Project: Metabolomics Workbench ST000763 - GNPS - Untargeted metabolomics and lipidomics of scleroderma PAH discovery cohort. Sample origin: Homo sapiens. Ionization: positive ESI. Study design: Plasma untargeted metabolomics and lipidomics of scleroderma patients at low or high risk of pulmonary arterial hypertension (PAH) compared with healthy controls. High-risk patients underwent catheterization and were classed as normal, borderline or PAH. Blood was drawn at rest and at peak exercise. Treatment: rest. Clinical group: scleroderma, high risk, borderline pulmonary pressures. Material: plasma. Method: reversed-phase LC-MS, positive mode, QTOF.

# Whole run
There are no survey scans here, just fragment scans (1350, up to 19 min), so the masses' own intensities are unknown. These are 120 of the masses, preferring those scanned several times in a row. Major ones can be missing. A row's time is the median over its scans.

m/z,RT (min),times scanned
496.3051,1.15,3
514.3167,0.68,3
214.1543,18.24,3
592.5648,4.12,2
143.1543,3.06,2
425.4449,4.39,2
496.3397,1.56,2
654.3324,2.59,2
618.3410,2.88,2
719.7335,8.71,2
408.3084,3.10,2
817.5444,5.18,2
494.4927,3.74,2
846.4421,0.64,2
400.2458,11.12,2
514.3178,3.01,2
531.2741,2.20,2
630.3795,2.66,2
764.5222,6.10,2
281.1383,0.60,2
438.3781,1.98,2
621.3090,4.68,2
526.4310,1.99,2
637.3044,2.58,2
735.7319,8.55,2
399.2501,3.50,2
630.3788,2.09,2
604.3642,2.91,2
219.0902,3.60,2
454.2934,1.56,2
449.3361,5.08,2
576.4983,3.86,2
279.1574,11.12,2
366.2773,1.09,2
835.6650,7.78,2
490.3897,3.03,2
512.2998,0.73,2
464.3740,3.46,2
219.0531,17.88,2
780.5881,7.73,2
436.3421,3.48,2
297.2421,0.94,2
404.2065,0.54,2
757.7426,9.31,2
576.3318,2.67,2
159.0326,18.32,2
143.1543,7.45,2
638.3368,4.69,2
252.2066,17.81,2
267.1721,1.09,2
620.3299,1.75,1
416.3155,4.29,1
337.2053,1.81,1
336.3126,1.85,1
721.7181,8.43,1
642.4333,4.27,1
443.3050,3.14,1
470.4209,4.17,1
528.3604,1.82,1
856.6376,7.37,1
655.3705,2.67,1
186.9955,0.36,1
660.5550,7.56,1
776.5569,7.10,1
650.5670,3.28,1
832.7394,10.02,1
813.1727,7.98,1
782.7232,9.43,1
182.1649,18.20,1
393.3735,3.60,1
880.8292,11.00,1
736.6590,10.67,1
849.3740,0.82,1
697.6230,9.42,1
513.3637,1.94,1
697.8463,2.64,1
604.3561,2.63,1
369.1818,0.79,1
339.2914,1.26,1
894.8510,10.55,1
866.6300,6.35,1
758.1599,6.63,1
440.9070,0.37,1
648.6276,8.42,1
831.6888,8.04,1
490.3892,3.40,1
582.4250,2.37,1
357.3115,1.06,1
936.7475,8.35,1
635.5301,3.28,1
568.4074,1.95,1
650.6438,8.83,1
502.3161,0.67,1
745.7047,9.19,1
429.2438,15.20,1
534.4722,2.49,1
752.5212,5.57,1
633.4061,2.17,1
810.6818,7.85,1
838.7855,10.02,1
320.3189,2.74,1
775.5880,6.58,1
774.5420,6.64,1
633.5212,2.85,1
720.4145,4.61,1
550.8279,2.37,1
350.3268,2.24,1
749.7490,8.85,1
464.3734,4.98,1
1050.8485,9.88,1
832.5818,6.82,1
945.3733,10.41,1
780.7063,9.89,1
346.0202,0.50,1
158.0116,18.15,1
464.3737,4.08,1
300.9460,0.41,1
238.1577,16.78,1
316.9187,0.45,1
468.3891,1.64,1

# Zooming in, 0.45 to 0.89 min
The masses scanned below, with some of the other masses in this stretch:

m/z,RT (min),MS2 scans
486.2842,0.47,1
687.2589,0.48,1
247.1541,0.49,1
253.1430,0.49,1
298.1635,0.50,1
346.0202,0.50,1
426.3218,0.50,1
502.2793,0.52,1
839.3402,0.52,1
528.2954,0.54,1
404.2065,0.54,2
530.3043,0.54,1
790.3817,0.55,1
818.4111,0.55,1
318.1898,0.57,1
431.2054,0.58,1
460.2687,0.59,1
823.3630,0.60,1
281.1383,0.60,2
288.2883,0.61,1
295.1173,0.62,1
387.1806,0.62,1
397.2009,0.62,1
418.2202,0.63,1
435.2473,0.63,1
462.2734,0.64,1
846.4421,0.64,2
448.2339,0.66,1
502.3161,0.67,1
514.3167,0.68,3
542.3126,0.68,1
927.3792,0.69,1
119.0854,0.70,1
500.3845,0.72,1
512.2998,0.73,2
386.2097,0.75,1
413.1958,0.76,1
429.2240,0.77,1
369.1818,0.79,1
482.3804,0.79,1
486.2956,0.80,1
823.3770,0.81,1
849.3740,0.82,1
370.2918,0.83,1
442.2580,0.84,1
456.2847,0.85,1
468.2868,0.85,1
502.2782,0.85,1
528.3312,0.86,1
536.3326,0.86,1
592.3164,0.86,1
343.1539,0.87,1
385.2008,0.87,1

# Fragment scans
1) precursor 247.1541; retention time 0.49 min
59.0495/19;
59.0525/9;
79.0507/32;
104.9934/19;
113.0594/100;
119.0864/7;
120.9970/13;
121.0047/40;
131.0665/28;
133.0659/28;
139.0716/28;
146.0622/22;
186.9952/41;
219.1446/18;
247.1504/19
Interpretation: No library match. No formula scored well. Fragments with one fitting formula: 119.0864 C9H11+, 59.0495 C3H7O+.

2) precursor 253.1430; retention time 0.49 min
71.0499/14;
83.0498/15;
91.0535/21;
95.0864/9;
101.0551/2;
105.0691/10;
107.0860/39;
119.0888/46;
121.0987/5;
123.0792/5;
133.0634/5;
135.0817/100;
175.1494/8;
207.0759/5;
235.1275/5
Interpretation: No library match. No formula scored well. Neutral losses: C6H10O4 to 107.0860. Fragments with one fitting formula: 135.0817 C9H11O+, 107.0860 C8H11+, 95.0864 C7H11+, 83.0498 C5H7O+, 71.0499 C4H7O+.

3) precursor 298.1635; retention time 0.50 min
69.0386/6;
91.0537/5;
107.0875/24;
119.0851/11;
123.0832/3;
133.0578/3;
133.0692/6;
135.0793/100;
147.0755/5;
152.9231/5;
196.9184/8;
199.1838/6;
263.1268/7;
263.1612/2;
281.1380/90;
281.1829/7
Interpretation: Best ion formula, uncertain: C15H24NO5+. Another ion of the same compound would help confirm this.

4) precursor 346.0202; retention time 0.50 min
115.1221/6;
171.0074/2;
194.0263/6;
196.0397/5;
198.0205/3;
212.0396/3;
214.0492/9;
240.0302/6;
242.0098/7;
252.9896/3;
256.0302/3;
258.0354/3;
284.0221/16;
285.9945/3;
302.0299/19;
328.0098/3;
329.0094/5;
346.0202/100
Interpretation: Likely metal adduct ion. Confidence 0.65.

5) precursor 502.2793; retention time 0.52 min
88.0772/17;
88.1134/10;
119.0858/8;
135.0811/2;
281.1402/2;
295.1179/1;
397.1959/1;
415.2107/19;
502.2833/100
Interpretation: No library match. No formula scored well. Fragments with one fitting formula: 119.0858 C9H11+, 88.1134 C5H14N+.

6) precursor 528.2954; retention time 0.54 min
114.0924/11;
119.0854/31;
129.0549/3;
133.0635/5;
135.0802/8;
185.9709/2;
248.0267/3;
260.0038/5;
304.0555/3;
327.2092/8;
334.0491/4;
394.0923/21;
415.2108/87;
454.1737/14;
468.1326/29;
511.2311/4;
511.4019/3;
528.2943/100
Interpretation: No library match. No formula scored well. Fragments with one fitting formula: 119.0854 C9H11+, 114.0924 C6H12NO+.

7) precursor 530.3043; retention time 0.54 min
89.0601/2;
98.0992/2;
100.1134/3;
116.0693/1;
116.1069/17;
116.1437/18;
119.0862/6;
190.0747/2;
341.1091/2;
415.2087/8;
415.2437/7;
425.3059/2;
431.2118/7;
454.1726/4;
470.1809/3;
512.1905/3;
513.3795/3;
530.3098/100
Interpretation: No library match. No formula scored well. Fragments with one fitting formula: 119.0862 C9H11+, 116.1437 C7H18N+, 100.1134 C6H14N+, 89.0601 C4H9O2+.

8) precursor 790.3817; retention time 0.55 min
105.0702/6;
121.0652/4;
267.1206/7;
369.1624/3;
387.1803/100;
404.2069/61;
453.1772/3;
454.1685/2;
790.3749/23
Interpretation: Best ion formula, uncertain: C44H56NO12+. Another ion of the same compound would help confirm this. Confidence 0.60.
Peaks: 790.3749: C44H56NO12+ (precursor); 404.2069: C22H30NO6+; 387.1803: C22H27O6+; 105.0702: C8H9+

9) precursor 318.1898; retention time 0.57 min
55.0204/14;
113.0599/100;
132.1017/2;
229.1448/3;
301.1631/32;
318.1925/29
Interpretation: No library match. Tentative formulas, best first: C15H28NO6+, score 0.80. Under C15H28NO6+: fragment formulas: 301.1631 C15H25O6+, 113.0599 C6H9O2+. Neutral losses: NH3 to 301.1631.

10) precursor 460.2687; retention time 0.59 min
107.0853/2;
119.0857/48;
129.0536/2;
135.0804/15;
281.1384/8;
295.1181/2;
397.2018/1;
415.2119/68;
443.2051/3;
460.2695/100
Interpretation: Best ion formula, uncertain: C26H38NO6+. Confidence 0.59.
Peaks: 460.2695: C26H38NO6+ (precursor); 415.2119: C24H31O6+ (C2H7N lost); 281.1384: C15H21O5+ (C11H17NO lost); 135.0804: C9H11O+; 119.0857: C9H11+

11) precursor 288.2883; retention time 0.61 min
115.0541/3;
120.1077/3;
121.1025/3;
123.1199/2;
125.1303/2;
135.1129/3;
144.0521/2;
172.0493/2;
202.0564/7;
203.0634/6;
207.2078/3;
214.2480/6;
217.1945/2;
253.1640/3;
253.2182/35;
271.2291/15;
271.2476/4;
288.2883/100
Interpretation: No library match. No formula scored well.

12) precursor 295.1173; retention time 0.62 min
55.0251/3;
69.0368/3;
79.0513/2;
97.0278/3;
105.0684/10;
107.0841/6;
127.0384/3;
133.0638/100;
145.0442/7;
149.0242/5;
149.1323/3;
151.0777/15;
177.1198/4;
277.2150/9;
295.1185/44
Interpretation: Best ion formula, uncertain: C15H19O6+. Another ion of the same compound would help confirm this.

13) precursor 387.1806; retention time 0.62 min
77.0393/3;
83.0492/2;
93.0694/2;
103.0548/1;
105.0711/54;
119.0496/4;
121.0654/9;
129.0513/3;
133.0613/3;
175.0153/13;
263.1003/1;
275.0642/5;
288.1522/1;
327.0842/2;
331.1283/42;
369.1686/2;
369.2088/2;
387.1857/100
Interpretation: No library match. No formula scored well. Fragments with one fitting formula: 105.0711 C8H9+, 77.0393 C6H5+.

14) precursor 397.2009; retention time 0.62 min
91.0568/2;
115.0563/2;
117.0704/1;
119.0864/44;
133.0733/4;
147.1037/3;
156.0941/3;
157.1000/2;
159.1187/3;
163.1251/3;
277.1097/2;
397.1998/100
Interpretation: The ion is C24H29O5+. A better scan would help confirm this. Confidence 0.96.
Peaks: 397.1998: C24H29O5+ (precursor); 119.0864: C9H11+

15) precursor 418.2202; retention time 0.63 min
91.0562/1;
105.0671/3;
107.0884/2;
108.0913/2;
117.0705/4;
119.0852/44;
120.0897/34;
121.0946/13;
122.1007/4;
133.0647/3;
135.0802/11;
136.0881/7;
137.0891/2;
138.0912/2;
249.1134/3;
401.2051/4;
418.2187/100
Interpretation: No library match. No formula scored well. Fragments with one fitting formula: 119.0852 C9H11+, 117.0705 C9H9+.

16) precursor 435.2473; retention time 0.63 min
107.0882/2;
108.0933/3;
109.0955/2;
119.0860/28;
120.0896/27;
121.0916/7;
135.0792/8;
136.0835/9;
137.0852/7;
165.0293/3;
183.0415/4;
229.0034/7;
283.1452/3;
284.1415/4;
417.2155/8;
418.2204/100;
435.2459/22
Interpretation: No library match. No formula scored well. Neutral losses: NH3 to 418.2204. Fragments with one fitting formula: 119.0860 C9H11+.

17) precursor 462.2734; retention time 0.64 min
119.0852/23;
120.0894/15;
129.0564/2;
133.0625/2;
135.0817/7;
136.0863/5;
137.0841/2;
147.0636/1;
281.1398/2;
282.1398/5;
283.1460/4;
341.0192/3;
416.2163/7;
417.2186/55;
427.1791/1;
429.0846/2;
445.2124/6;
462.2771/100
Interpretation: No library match. No formula scored well. Neutral losses: C2H7N to 417.2186. Fragments with one fitting formula: 135.0817 C9H11O+, 119.0852 C9H11+.

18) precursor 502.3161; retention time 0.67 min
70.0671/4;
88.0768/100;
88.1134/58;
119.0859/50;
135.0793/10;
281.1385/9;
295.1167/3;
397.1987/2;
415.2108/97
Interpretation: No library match. Tentative formulas, best first: C29H44NO6+, score 0.68. Under C29H44NO6+: assigned product ions: 415.2108 C24H31O6+, 281.1385 C15H21O5+, 119.0859 C9H11+.

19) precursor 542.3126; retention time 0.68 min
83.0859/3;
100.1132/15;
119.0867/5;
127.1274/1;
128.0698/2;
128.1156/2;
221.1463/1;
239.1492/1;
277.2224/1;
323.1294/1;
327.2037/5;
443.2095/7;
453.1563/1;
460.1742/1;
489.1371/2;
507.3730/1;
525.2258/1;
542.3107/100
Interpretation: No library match. No formula scored well. Fragments with one fitting formula: 119.0867 C9H11+, 100.1132 C6H14N+, 83.0859 C6H11+.

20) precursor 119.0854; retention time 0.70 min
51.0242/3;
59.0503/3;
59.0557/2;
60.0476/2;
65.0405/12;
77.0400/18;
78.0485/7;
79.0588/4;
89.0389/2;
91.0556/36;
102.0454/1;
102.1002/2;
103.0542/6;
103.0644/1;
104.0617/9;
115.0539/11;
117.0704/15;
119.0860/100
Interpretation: Best ion formula, uncertain: C9H11+. May be an in-source fragment.

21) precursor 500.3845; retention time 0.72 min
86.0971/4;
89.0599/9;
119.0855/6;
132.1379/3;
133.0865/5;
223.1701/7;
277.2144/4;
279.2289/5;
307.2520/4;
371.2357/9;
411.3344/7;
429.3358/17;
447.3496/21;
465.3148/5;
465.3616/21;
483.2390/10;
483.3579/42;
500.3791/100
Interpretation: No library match. No formula scored well. Neutral losses: NH3 to 483.3579. Fragments with one fitting formula: 132.1379 C7H18NO+, 119.0855 C9H11+, 89.0599 C4H9O2+, 86.0971 C5H12N+. Often a marker: 89.0599 (polyethylene glycol unit); isomers are possible.

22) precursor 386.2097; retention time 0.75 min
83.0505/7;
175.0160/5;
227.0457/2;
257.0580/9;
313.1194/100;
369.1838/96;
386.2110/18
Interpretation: Best ion formula, uncertain: C19H33NO5P+. Confidence 0.57.
Peaks: 386.2110: C19H33NO5P+ (precursor); 369.1838: C19H30O5P+ (NH3 lost); 313.1194: C15H22O5P+ (C4H11N lost); 257.0580: C11H14O5P+ (C8H19N lost); 175.0160: C6H8O4P+; 83.0505: C5H7O+

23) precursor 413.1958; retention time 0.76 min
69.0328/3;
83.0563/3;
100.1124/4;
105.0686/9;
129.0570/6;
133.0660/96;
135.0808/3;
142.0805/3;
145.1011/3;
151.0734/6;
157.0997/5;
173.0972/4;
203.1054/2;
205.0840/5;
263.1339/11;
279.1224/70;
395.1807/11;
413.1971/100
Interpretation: Best ion formula, uncertain: C24H29O6+. Another ion of the same compound would help confirm this. Confidence 0.51.
Peaks: 413.1971: C24H29O6+ (precursor); 279.1224: C15H19O5+ (C9H10O lost); 133.0660: C9H9O+

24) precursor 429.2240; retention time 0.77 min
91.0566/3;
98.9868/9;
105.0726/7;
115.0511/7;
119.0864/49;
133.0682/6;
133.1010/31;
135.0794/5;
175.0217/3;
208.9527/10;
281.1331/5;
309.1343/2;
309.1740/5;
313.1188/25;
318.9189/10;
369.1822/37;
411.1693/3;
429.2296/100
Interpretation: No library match. No formula scored well. Fragments with one fitting formula: 133.1010 C10H13+, 119.0864 C9H11+.

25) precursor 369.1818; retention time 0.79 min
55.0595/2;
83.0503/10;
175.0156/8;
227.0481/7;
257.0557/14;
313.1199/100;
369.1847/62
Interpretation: Best ion formula, uncertain: C21H25N2O4+. Confidence 0.73.
Peaks: 369.1847: C21H25N2O4+ (precursor); 313.1199: C17H17N2O4+ (C4H8 lost); 257.0557: C13H9N2O4+ (C8H16 lost); 83.0503: C5H7O+

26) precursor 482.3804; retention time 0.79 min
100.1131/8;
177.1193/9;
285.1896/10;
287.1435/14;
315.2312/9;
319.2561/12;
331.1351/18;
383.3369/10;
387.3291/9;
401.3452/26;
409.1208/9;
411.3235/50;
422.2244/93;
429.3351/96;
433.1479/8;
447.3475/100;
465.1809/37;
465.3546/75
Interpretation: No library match. No formula scored well. Neutral losses: NH3 to 465.3546. Fragments with one fitting formula: 100.1131 C6H14N+.

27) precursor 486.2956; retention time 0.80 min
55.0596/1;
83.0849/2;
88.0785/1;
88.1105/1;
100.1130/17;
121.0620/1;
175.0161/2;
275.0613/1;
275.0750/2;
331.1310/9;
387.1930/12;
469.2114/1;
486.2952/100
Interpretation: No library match. Tentative formulas, best first: C23H46NNaO6P+, score 0.32. Fragments with one fitting formula: 100.1130 C6H14N+, 83.0849 C6H11+.

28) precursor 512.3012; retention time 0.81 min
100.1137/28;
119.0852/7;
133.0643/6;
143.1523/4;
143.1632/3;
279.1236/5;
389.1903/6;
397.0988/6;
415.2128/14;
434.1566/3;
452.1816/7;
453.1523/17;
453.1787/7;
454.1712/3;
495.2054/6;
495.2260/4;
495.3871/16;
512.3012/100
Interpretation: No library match. No formula scored well. Fragments with one fitting formula: 119.0852 C9H11+.

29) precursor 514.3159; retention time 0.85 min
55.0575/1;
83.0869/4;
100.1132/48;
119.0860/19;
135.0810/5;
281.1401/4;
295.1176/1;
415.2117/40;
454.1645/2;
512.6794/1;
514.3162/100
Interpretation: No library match. Tentative formulas, best first: C30H44NO6+, score 0.50. Fragments with one fitting formula: 119.0860 C9H11+, 100.1132 C6H14N+, 83.0869 C6H11+.

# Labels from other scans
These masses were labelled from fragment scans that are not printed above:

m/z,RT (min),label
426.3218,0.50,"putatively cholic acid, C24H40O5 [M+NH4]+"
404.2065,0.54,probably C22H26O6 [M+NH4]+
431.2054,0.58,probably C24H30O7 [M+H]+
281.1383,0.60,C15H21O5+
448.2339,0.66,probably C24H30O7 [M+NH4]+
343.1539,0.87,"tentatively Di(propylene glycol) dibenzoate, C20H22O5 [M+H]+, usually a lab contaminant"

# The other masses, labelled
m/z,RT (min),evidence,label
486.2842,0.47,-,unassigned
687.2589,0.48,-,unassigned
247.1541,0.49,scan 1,unassigned
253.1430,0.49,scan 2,unassigned
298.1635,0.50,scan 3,tentatively C15H24NO5+
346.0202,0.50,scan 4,probably a metal adduct ion
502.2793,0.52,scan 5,unassigned
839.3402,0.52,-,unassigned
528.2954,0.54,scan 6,unassigned
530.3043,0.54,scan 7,unassigned
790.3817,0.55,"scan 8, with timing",probably [2M+NH4]+ of the molecule that gives 404.2065 (C22H26O6)
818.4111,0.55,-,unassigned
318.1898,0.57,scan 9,unassigned
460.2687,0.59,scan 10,tentatively C26H38NO6+
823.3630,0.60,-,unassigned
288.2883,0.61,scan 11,unassigned
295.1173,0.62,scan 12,tentatively C15H19O6+
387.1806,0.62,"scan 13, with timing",probably [M+H]+ of the molecule that gives 404.2065 (C22H26O6)
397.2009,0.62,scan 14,probably C24H29O5+
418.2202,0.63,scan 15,unassigned
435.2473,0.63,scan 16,unassigned
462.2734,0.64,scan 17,unassigned
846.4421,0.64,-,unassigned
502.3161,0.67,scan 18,unassigned
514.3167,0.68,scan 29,unassigned
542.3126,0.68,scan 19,unassigned
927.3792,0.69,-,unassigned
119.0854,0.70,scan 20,tentatively C9H11+
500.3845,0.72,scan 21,unassigned
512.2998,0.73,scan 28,unassigned
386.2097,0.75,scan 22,tentatively C19H33NO5P+
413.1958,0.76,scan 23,tentatively C24H29O6+
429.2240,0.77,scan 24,unassigned
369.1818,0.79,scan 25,tentatively C21H25N2O4+
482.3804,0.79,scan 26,unassigned
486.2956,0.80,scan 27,unassigned
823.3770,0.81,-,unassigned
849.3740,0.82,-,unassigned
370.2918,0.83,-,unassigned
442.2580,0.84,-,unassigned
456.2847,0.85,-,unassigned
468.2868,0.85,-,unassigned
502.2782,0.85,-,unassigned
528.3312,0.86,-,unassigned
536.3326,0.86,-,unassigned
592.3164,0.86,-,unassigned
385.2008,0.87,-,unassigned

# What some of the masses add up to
- At 0.54 min, 3 masses probably come from one molecule, C22H26O6: 404.2065 [M+NH4]+, 387.1806 [M+H]+ and 790.3817 [2M+NH4]+.